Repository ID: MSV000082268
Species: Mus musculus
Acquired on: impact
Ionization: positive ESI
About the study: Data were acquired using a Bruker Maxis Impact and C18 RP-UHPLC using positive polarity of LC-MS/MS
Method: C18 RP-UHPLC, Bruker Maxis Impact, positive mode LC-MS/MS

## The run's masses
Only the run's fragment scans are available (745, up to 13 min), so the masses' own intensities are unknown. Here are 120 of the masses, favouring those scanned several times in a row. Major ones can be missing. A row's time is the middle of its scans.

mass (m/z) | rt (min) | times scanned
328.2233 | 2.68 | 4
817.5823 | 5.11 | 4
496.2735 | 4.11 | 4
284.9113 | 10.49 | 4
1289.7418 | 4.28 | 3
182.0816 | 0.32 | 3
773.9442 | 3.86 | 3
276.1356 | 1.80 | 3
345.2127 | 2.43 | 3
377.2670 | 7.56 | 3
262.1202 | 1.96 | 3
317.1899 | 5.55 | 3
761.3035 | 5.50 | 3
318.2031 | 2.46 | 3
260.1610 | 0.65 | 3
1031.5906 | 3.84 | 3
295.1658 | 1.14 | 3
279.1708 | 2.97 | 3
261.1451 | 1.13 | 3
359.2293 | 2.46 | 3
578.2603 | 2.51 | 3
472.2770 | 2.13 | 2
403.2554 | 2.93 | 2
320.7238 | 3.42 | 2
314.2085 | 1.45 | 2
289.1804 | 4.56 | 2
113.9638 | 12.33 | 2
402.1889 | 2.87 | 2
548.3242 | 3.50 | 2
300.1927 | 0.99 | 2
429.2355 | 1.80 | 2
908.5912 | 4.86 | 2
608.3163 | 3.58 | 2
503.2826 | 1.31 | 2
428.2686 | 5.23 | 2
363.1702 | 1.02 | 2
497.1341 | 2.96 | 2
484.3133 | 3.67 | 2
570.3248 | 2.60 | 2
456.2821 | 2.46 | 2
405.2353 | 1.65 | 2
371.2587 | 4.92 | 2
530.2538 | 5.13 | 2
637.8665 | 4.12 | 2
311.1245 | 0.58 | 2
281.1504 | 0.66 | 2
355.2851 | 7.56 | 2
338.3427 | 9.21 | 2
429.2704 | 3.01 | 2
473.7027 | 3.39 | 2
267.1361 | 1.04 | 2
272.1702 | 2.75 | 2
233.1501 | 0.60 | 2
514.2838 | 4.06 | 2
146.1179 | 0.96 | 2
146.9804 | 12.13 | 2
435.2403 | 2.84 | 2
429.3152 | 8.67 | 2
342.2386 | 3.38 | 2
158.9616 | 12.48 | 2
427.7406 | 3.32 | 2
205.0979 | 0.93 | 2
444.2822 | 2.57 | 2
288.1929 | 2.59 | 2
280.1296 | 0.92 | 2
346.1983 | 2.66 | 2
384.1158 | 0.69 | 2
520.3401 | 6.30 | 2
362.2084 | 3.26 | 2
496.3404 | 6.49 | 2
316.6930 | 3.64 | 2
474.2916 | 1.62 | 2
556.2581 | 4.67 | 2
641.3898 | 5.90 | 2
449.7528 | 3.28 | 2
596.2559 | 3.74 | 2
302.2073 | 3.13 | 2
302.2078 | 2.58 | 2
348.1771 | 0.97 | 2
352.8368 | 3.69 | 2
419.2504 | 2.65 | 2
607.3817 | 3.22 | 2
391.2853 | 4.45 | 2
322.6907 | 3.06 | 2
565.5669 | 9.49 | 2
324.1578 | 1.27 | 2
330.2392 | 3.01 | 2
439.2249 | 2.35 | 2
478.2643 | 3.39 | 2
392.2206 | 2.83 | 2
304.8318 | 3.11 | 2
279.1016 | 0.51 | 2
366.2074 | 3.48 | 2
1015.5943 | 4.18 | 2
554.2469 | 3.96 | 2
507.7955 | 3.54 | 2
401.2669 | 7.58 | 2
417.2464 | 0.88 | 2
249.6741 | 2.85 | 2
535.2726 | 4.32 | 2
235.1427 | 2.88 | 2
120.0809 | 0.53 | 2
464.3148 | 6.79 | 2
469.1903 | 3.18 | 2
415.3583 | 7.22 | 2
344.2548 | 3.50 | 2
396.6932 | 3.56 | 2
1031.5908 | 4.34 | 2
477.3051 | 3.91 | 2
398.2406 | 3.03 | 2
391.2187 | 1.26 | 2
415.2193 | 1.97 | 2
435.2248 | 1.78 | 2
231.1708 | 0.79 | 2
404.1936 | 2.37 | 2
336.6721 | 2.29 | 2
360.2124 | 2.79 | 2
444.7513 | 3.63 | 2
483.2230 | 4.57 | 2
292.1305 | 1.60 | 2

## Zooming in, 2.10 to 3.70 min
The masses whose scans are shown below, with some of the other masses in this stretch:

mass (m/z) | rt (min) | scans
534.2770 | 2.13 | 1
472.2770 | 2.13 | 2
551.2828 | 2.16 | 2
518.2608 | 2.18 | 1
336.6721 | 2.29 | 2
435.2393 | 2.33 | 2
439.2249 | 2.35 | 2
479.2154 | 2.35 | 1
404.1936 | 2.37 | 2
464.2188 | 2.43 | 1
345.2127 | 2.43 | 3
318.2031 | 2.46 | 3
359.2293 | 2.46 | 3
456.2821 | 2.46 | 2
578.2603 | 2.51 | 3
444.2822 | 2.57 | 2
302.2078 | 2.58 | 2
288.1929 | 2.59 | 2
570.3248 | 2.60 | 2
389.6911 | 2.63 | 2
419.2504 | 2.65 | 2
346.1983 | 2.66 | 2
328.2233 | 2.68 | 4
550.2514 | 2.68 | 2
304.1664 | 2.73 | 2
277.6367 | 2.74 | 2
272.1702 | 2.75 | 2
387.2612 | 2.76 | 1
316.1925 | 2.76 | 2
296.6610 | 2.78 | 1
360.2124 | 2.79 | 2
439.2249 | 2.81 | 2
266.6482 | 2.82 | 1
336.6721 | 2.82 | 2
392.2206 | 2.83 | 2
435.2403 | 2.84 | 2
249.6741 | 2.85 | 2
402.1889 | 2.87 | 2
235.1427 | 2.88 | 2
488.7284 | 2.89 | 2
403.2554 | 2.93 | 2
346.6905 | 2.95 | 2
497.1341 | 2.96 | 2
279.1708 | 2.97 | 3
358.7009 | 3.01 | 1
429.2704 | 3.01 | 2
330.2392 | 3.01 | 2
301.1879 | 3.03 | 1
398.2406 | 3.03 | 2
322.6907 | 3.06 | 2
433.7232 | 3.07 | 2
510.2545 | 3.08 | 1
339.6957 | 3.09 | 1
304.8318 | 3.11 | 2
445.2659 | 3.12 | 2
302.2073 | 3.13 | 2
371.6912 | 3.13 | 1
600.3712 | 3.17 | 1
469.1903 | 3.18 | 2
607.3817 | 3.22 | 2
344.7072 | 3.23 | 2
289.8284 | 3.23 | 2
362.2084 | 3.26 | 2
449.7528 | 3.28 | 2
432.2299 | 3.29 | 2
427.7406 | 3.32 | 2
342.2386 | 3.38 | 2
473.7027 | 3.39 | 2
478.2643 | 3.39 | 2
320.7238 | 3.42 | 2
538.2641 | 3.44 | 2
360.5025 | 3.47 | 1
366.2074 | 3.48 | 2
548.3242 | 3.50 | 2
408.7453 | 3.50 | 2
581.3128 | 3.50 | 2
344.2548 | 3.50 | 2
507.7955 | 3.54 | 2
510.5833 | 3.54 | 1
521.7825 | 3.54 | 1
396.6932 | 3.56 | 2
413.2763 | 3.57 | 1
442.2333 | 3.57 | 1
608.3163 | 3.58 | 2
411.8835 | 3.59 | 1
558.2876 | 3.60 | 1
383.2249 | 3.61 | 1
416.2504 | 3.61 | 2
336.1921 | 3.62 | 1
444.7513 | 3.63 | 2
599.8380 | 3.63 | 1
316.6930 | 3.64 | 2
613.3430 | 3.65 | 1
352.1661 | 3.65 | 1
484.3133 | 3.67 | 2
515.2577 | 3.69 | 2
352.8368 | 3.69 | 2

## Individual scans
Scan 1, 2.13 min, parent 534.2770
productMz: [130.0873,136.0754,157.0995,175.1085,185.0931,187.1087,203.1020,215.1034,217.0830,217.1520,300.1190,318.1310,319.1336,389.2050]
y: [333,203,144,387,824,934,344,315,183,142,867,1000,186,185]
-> Unassigned.

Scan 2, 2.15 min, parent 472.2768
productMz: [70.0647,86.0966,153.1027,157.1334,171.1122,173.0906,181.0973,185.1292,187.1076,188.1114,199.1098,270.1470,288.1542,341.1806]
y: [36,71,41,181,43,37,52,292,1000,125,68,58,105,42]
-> C21H38N5O7+; most likely C21H37N5O7 as [M+H]+. No structure assigned. Class: Polypeptides.
Candidates for C21H37N5O7 [M+H]+, with the chance of each:
8% CC(C)CC(N)C(=O)NC(C)C(=O)NC(C(=O)N1CCCC1C(=O)NC(C)C(=O)O)C(C)O (in silico)
3% CCC(C)C(N)C(=O)NC(C)C(=O)NC(C(=O)N1CCCC1C(=O)NC(C)C(=O)O)C(C)O (in silico)
89% none of these
Assigned peaks:
187.1076 C8H15N2O3+
185.1292 C9H17N2O2+
181.0973 C9H13N2O2+
171.1122 C8H15N2O2+
157.1334 C8H17N2O+
153.1027 C8H13N2O+
86.0966 C5H12N+

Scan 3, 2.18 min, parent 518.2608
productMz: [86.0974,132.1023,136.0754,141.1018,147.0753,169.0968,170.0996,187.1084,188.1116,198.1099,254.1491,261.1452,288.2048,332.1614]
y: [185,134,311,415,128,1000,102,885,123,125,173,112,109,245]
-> C25H36N5O7+; most likely C25H35N5O7 as [M+H]+. No structure assigned. Class: Polypeptides.
Candidates for C25H35N5O7 [M+H]+, with the chance of each:
8% CC(N)C(=O)N1CCCC1C(=O)NC(Cc1ccc(O)cc1)C(=O)N1CCCC1C(=O)NC(C)C(=O)O (in silico)
3% CC(NC(=O)C1CCCN1C(=O)C(C)NC(=O)C1CCCN1C(=O)C(N)Cc1ccc(O)cc1)C(=O)O (in silico)
89% none of these
Assigned peaks:
332.1614 C17H22N3O4+
261.1452 C11H21N2O5+
254.1491 C12H20N3O3+
187.1084 C8H15N2O3+
169.0968 C8H13N2O2+
141.1018 C7H13N2O+
132.1023 C6H14NO2+
86.0974 C5H12N+

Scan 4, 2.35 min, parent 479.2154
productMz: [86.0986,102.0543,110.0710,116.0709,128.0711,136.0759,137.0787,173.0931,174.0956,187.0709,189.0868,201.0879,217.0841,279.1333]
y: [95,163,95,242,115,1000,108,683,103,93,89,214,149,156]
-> C22H31N4O8+; most likely C22H30N4O8 as [M+H]+. No structure assigned.
Assigned peaks:
279.1333 C14H19N2O4+
217.0841 C11H11N3O2+•
201.0879 C8H13N2O4+
189.0868 C7H13N2O4+
187.0709 C7H11N2O4+
173.0931 C7H13N2O3+
128.0711 C6H10NO2+
116.0709 C5H10NO2+
110.0710 C5H8N3+
102.0543 C4H8NO2+

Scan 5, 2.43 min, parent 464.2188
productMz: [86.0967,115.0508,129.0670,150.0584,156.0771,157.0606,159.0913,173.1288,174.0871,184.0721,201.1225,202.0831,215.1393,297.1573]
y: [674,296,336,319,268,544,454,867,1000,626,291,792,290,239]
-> Fragments with one fitting formula: 174.0871 C6H12N3O3+, 173.1288 C8H17N2O2+, 159.0913 C10H11N2+, 157.0606 C6H9N2O3+, 86.0967 C5H12N+. Possible markers: 159.0913 (tryptophan immonium).

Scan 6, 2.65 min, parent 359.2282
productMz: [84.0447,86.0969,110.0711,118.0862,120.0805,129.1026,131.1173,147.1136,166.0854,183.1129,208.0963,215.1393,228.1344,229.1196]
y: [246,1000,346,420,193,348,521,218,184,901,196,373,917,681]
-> C16H31N4O5+; most likely C16H30N4O5 as [M+H]+. No structure assigned. Class: Carboxylic acids and derivatives.
Candidates for C16H30N4O5 [M+H]+, with the chance of each:
19% Ile-Gln-Val, CCC(C)C(N)C(=O)NC(CCC(N)=O)C(=O)NC(C(=O)O)C(C)C
9% Leu-Gln-Val, CC(C)CC(N)C(=O)NC(CCC(N)=O)C(=O)NC(C(=O)O)C(C)C
72% none of these
Assigned peaks:
229.1196 C10H17N2O4+
228.1344 C10H18N3O3+
215.1393 C10H19N2O3+
183.1129 C9H15N2O2+
166.0854 C7H10N4O+•
147.1136 C6H15N2O2+
131.1173 C6H15N2O+
118.0862 C5H12NO2+
110.0711 C5H8N3+
86.0969 C5H12N+
84.0447 C4H6NO+

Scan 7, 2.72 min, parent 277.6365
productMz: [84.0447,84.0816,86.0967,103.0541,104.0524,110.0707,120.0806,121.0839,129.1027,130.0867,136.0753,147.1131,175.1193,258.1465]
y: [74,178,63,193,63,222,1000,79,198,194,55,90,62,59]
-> No confident match or formula.

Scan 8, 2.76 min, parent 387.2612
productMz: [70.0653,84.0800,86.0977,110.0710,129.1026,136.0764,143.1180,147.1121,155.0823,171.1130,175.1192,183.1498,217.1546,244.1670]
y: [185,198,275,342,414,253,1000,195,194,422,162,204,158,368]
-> C18H35N4O5+; most likely C18H34N4O5 as [M+H]+. No structure assigned. Class: Polypeptides.
Candidates for C18H34N4O5 [M+H]+, with the chance of each:
4% CC(N)C(=O)NC(C(=O)NC(C(=O)NC(C(=O)O)C(C)C)C(C)C)C(C)C (in silico)
3% CCC(C)C(NC(=O)CN)C(=O)NC(C(=O)NC(C(=O)O)C(C)C)C(C)C (in silico)
3% CC(C)CC(NC(=O)CN)C(=O)NC(C(=O)NC(C(=O)O)C(C)C)C(C)C (in silico)
90% none of these
Assigned peaks:
217.1546 C10H21N2O3+
183.1498 C10H19N2O+
175.1192 C6H15N4O2+
171.1130 C8H15N2O2+
155.0823 C7H11N2O2+
147.1121 C6H15N2O2+
143.1180 C7H15N2O+
110.0710 C5H8N3+
84.0800 C5H10N+
70.0653 C4H8N+

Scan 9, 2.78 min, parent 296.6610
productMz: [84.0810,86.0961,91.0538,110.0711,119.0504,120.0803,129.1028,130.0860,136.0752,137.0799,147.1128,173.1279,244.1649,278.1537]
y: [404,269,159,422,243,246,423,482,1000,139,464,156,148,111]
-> Fragments with one fitting formula: 91.0538 C7H7+, 86.0961 C5H12N+, 84.0810 C5H10N+. Possible markers: 91.0538 (benzyl or tropylium), 86.0961 (leucine or isoleucine immonium), 84.0810 (lysine or pipecolate immonium).

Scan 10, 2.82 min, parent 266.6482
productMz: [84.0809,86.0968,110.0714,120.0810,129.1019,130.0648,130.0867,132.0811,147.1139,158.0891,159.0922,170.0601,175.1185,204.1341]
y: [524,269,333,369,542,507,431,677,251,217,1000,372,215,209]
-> Not annotated.

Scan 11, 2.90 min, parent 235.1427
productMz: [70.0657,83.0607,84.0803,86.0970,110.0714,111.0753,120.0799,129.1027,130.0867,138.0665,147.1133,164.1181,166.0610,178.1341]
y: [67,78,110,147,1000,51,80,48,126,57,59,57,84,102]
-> Fragments with one fitting formula: 164.1181 C9H14N3+, 147.1133 C6H15N2O2+, 130.0867 C6H12NO2+, 86.0970 C5H12N+, 84.0803 C5H10N+, 83.0607 C4H7N2+, 70.0657 C4H8N+.

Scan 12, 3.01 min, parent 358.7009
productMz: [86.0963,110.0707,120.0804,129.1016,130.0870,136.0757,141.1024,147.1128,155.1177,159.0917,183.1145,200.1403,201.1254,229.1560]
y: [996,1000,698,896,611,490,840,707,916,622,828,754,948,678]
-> Fragments with one fitting formula: 147.1128 C6H15N2O2+, 141.1024 C7H13N2O+, 130.0870 C6H12NO2+, 110.0707 C5H8N3+, 86.0963 C5H12N+. Possible markers: 110.0707 (histidine immonium), 86.0963 (leucine or isoleucine immonium).

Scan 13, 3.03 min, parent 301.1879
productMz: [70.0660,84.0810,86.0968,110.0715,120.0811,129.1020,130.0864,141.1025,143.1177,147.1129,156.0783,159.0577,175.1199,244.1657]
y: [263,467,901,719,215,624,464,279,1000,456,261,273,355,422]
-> Fragments with one fitting formula: 147.1129 C6H15N2O2+, 141.1025 C7H13N2O+, 130.0864 C6H12NO2+, 86.0968 C5H12N+, 84.0810 C5H10N+, 70.0660 C4H8N+. Possible markers: 86.0968 (leucine or isoleucine immonium), 84.0810 (lysine or pipecolate immonium), 70.0660 (proline immonium). Formula candidates: C13H25N4O4+, score 0.27.

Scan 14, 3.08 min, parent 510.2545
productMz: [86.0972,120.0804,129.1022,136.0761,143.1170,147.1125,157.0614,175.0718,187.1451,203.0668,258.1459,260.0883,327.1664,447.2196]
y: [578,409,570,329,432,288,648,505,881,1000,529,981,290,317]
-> Best ion formula, uncertain: C21H37N5NaO8+. This ion alone may not settle the call.
Assigned peaks:
327.1664 C14H23N4O5+
203.0668 C7H11N2O5+
175.0718 C6H11N2O4+
157.0614 C6H9N2O3+
147.1125 C6H15N2O2+
86.0972 C5H12N+

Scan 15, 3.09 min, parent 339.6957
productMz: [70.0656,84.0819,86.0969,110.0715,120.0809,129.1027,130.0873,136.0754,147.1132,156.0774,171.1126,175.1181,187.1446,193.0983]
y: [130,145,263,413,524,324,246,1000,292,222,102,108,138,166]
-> Fragments with one fitting formula: 86.0969 C5H12N+, 70.0656 C4H8N+. Possible markers: 86.0969 (leucine or isoleucine immonium).

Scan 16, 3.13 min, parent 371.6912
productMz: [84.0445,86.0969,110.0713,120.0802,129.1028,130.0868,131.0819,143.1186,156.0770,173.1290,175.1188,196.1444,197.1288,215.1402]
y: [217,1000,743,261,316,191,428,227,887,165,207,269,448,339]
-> Fragments with one fitting formula: 156.0770 C6H10N3O2+, 143.1186 C7H15N2O+, 131.0819 C5H11N2O2+, 130.0868 C6H12NO2+, 110.0713 C5H8N3+, 86.0969 C5H12N+, 84.0445 C4H6NO+. Possible markers: 110.0713 (histidine immonium), 86.0969 (leucine or isoleucine immonium), 84.0445 (glutamate or glutamine fragment).

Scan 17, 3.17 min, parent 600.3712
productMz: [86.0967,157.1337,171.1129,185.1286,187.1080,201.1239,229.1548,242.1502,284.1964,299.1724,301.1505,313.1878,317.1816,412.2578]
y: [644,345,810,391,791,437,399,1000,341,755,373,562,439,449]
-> Fragments with one fitting formula: 157.1337 C8H17N2O+, 86.0967 C5H12N+. Possible markers: 86.0967 (leucine or isoleucine immonium).

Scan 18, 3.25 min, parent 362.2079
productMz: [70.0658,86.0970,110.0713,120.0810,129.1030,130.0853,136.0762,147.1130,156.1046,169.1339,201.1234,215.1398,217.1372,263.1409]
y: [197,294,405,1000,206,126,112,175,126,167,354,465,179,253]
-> The ion is C19H28N3O4+. This ion alone may not settle the call.
Assigned peaks:
263.1409 C17H17N3+•
215.1398 C10H19N2O3+
201.1234 C9H17N2O3+
169.1339 C9H17N2O+
147.1130 C6H15N2O2+
110.0713 C5H8N3+
86.0970 C5H12N+
70.0658 C4H8N+

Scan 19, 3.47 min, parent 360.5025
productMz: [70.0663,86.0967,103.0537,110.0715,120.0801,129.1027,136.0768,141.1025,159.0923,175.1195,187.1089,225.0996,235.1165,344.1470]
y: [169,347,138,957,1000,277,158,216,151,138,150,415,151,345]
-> Fragments with one fitting formula: 159.0923 C10H11N2+, 141.1025 C7H13N2O+, 110.0715 C5H8N3+, 103.0537 C8H7+, 86.0967 C5H12N+. Possible markers: 159.0923 (tryptophan immonium), 110.0715 (histidine immonium), 86.0967 (leucine or isoleucine immonium).

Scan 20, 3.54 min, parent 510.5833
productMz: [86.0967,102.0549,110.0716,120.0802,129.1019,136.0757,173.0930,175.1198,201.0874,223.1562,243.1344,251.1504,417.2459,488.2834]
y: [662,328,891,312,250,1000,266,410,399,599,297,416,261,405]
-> Fragments with one fitting formula: 102.0549 C4H8NO2+, 86.0967 C5H12N+. Possible markers: 86.0967 (leucine or isoleucine immonium).

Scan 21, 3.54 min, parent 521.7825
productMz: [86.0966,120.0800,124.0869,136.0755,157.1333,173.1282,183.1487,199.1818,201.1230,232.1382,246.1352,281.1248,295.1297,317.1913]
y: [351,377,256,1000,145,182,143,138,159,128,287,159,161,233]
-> Fragments with one fitting formula: 124.0869 C6H10N3+, 86.0966 C5H12N+. Possible markers: 86.0966 (leucine or isoleucine immonium).

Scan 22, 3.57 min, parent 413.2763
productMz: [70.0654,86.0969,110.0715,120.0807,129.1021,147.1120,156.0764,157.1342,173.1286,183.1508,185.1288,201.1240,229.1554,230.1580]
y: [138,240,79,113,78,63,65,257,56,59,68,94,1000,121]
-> C20H37N4O5+; most likely C20H36N4O5 as [M+H]+. No structure assigned. Class: Polypeptides.
Assigned peaks:
229.1554 C11H21N2O3+
201.1240 C9H17N2O3+
185.1288 C9H17N2O2+
173.1286 C8H17N2O2+
157.1342 C8H17N2O+
156.0764 C6H10N3O2+
147.1120 C6H15N2O2+
110.0715 C5H8N3+
86.0969 C5H12N+
70.0654 C4H8N+

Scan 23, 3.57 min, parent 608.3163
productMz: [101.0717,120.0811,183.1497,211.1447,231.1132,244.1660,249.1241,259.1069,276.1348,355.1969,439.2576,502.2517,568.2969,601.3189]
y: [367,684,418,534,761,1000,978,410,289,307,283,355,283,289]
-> Fragments with one fitting formula: 101.0717 C4H9N2O+.

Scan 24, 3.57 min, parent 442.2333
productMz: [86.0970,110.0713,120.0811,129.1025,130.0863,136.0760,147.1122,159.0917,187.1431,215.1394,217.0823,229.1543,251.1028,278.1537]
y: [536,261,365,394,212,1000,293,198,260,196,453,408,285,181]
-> Fragments with one fitting formula: 159.0917 C10H11N2+, 110.0713 C5H8N3+, 86.0970 C5H12N+. Possible markers: 159.0917 (tryptophan immonium), 110.0713 (histidine immonium), 86.0970 (leucine or isoleucine immonium).

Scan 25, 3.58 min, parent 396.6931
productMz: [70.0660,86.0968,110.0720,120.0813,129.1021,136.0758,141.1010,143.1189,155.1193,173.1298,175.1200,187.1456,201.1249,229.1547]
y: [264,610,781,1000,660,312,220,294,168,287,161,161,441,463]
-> Fragments with one fitting formula: 86.0968 C5H12N+, 70.0660 C4H8N+. Possible markers: 86.0968 (leucine or isoleucine immonium), 70.0660 (proline immonium).

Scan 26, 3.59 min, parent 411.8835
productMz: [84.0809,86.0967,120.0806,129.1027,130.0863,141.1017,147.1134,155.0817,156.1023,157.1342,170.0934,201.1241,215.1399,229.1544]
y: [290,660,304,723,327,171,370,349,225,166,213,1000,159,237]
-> Fragments with one fitting formula: 157.1342 C8H17N2O+, 156.1023 C8H14NO2+, 155.0817 C7H11N2O2+, 130.0863 C6H12NO2+, 86.0967 C5H12N+, 84.0809 C5H10N+. Possible markers: 86.0967 (leucine or isoleucine immonium), 84.0809 (lysine or pipecolate immonium).

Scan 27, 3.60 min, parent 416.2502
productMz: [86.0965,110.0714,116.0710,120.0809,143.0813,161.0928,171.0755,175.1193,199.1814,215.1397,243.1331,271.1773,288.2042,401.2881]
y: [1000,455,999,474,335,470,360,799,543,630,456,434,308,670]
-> Fragments with one fitting formula: 143.0813 C6H11N2O2+, 116.0710 C5H10NO2+, 110.0714 C5H8N3+, 86.0965 C5H12N+. Possible markers: 110.0714 (histidine immonium), 86.0965 (leucine or isoleucine immonium).

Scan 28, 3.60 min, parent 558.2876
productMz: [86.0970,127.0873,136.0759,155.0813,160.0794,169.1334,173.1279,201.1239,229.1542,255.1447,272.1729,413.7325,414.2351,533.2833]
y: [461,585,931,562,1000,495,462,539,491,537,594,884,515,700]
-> Fragments with one fitting formula: 127.0873 C6H11N2O+, 86.0970 C5H12N+. Possible markers: 86.0970 (leucine or isoleucine immonium).

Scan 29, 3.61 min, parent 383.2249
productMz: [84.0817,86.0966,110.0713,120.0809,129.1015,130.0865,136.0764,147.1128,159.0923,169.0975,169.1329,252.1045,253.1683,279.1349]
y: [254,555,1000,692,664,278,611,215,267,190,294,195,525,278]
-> Fragments with one fitting formula: 169.0975 C8H13N2O2+, 159.0923 C10H11N2+, 147.1128 C6H15N2O2+, 130.0865 C6H12NO2+, 110.0713 C5H8N3+, 86.0966 C5H12N+. Possible markers: 159.0923 (tryptophan immonium), 110.0713 (histidine immonium), 86.0966 (leucine or isoleucine immonium).

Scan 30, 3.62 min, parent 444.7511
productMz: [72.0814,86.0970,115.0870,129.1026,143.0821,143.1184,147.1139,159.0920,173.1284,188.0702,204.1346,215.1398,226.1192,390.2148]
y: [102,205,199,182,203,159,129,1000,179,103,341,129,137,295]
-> Fragments with one fitting formula: 159.0920 C10H11N2+, 143.1184 C7H15N2O+, 115.0870 C5H11N2O+, 86.0970 C5H12N+, 72.0814 C4H10N+. Possible markers: 159.0920 (tryptophan immonium), 86.0970 (leucine or isoleucine immonium).

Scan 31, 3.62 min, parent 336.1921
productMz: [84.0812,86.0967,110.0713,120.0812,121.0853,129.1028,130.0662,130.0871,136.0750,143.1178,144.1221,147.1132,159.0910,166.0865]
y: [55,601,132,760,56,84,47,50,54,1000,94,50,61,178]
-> C17H26N3O4+; most likely C17H25N3O4 as [M+H]+. No structure assigned.
Candidates for C17H25N3O4 [M+H]+, with the chance of each:
19% Gly-Leu-Phe, CC(C)CC(NC(=O)CN)C(=O)NC(Cc1ccccc1)C(=O)O
5% Leu-Gly-Phe, CC(C)CC(N)C(=O)NCC(=O)NC(Cc1ccccc1)C(=O)O
4% Val-Ala-Phe, CC(NC(=O)C(N)C(C)C)C(=O)NC(Cc1ccccc1)C(=O)O
72% none of these
Assigned peaks:
166.0865 C9H12NO2+
159.0910 C10H11N2+
147.1132 C6H15N2O2+
143.1178 C7H15N2O+
130.0871 C6H12NO2+
130.0662 C9H8N+
110.0713 C5H8N3+
86.0967 C5H12N+
84.0812 C5H10N+

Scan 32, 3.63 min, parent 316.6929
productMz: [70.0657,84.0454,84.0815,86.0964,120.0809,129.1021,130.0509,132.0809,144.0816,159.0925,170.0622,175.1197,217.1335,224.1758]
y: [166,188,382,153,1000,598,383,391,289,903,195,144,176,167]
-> Fragments with one fitting formula: 86.0964 C5H12N+, 84.0815 C5H10N+, 70.0657 C4H8N+. Possible markers: 86.0964 (leucine or isoleucine immonium), 84.0815 (lysine or pipecolate immonium), 70.0657 (proline immonium).

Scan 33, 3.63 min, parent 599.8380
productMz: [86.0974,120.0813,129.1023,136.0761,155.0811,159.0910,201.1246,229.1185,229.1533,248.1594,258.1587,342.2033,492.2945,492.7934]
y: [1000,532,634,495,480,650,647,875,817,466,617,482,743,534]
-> Fragments with one fitting formula: 86.0974 C5H12N+. Possible markers: 86.0974 (leucine or isoleucine immonium).

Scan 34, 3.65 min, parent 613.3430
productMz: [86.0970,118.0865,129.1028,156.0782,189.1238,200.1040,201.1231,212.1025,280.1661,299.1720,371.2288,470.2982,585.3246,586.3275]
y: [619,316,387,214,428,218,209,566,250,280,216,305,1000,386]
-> Fragments with one fitting formula: 118.0865 C5H12NO2+, 86.0970 C5H12N+. Possible markers: 86.0970 (leucine or isoleucine immonium).

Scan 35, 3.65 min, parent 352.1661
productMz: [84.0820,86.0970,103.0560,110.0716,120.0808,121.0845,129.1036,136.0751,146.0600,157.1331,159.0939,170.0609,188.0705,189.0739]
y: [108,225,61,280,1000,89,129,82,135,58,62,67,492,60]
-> [M+H]+ of C20H21N3O3. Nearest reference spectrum H-phe-trp-oh, NC(Cc1ccccc1)C(=O)NC(Cc1c[nH]c2ccccc12)C(=O)O; the fit is partial, so an isomer is as likely.
Assigned peaks:
188.0705 C11H10NO2+
146.0600 C9H8NO+
110.0716 C5H8N3+
86.0970 C5H12N+

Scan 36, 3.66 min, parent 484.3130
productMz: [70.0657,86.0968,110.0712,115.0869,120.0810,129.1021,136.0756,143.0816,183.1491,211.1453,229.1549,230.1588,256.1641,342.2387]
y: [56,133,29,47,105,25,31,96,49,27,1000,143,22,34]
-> C23H42N5O6+; most likely C23H41N5O6 as [M+H]+. No structure assigned. Class: Polypeptides.
Assigned peaks:
229.1549 C11H21N2O3+
183.1491 C10H19N2O+
143.0816 C6H11N2O2+
115.0869 C5H11N2O+
86.0968 C5H12N+
70.0657 C4H8N+

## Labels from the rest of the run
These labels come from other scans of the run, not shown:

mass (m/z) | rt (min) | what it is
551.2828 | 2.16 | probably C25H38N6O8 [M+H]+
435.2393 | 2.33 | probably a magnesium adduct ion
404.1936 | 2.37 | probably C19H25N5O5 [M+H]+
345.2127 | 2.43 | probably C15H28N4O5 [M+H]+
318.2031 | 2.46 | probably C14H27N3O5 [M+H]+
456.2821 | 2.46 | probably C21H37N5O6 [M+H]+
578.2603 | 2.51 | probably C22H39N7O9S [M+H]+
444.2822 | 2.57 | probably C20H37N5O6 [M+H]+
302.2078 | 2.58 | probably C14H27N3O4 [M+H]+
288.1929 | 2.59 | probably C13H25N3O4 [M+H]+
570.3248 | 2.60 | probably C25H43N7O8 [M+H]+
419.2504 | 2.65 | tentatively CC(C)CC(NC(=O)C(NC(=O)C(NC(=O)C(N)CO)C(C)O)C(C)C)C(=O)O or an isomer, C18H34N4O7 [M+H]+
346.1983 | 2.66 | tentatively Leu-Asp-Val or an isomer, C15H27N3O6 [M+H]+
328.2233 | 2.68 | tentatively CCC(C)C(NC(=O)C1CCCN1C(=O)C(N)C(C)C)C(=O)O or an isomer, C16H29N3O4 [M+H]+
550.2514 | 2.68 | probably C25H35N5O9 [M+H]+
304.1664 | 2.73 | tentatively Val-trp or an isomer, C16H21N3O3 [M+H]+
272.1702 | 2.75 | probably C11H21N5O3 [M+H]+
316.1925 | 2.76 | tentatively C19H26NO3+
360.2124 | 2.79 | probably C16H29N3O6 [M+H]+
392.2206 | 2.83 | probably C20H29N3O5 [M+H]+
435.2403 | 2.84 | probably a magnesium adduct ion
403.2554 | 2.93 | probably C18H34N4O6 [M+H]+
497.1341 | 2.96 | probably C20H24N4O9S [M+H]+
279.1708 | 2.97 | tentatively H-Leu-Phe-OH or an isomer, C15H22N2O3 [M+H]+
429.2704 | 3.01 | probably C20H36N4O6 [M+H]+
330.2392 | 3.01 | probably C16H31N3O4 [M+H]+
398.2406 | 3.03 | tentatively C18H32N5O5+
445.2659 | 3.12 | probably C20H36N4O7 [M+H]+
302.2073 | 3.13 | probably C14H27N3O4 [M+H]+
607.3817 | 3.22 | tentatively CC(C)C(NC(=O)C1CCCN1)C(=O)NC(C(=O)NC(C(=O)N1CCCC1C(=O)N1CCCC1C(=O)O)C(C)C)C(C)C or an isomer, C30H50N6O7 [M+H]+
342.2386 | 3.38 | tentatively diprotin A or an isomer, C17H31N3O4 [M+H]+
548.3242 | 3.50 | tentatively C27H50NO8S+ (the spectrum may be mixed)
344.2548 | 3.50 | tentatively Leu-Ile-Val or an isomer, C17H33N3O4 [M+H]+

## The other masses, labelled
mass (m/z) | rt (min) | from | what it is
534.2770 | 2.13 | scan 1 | not assigned
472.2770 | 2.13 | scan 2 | probably C21H37N5O7 [M+H]+
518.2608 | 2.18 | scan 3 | probably C25H35N5O7 [M+H]+
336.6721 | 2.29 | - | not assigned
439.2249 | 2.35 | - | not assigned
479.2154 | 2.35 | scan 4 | probably C22H30N4O8 [M+H]+
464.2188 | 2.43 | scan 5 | not assigned
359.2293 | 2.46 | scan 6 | probably C16H30N4O5 [M+H]+
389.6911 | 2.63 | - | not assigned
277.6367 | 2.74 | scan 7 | not assigned
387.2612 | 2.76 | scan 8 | probably C18H34N4O5 [M+H]+
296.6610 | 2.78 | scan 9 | not assigned
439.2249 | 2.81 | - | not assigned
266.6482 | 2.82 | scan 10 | not assigned
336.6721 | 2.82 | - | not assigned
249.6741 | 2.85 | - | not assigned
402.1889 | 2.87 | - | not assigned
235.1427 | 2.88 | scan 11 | not assigned
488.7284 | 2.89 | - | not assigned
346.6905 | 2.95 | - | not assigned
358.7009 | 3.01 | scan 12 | not assigned
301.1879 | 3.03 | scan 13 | not assigned
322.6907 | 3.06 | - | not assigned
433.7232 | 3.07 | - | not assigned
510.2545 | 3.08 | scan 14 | tentatively C21H37N5NaO8+
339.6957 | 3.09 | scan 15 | not assigned
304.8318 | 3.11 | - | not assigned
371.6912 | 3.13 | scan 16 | not assigned
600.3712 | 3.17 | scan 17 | not assigned
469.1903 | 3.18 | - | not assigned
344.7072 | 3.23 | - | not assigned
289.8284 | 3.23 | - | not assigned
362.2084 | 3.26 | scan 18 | probably C19H28N3O4+
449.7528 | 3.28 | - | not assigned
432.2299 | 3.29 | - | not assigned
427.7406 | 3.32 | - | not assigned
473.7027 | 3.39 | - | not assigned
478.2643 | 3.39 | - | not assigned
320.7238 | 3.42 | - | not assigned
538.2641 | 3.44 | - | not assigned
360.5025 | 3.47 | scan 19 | not assigned
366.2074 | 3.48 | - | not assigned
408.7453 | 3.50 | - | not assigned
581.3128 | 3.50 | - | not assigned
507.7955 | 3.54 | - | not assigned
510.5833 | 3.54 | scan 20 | not assigned
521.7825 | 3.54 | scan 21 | not assigned
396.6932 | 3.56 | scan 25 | not assigned
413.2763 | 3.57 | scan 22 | probably C20H36N4O5 [M+H]+
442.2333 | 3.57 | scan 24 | not assigned
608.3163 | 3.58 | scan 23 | not assigned
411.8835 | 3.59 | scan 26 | not assigned
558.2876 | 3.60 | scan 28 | not assigned
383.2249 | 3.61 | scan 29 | not assigned
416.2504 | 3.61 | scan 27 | not assigned
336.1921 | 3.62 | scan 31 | probably C17H25N3O4 [M+H]+
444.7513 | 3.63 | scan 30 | not assigned
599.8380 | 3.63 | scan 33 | not assigned
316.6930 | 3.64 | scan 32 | not assigned
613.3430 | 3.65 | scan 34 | not assigned
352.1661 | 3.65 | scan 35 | tentatively H-phe-trp-oh or an isomer, C20H21N3O3 [M+H]+
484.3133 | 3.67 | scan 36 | probably C23H41N5O6 [M+H]+
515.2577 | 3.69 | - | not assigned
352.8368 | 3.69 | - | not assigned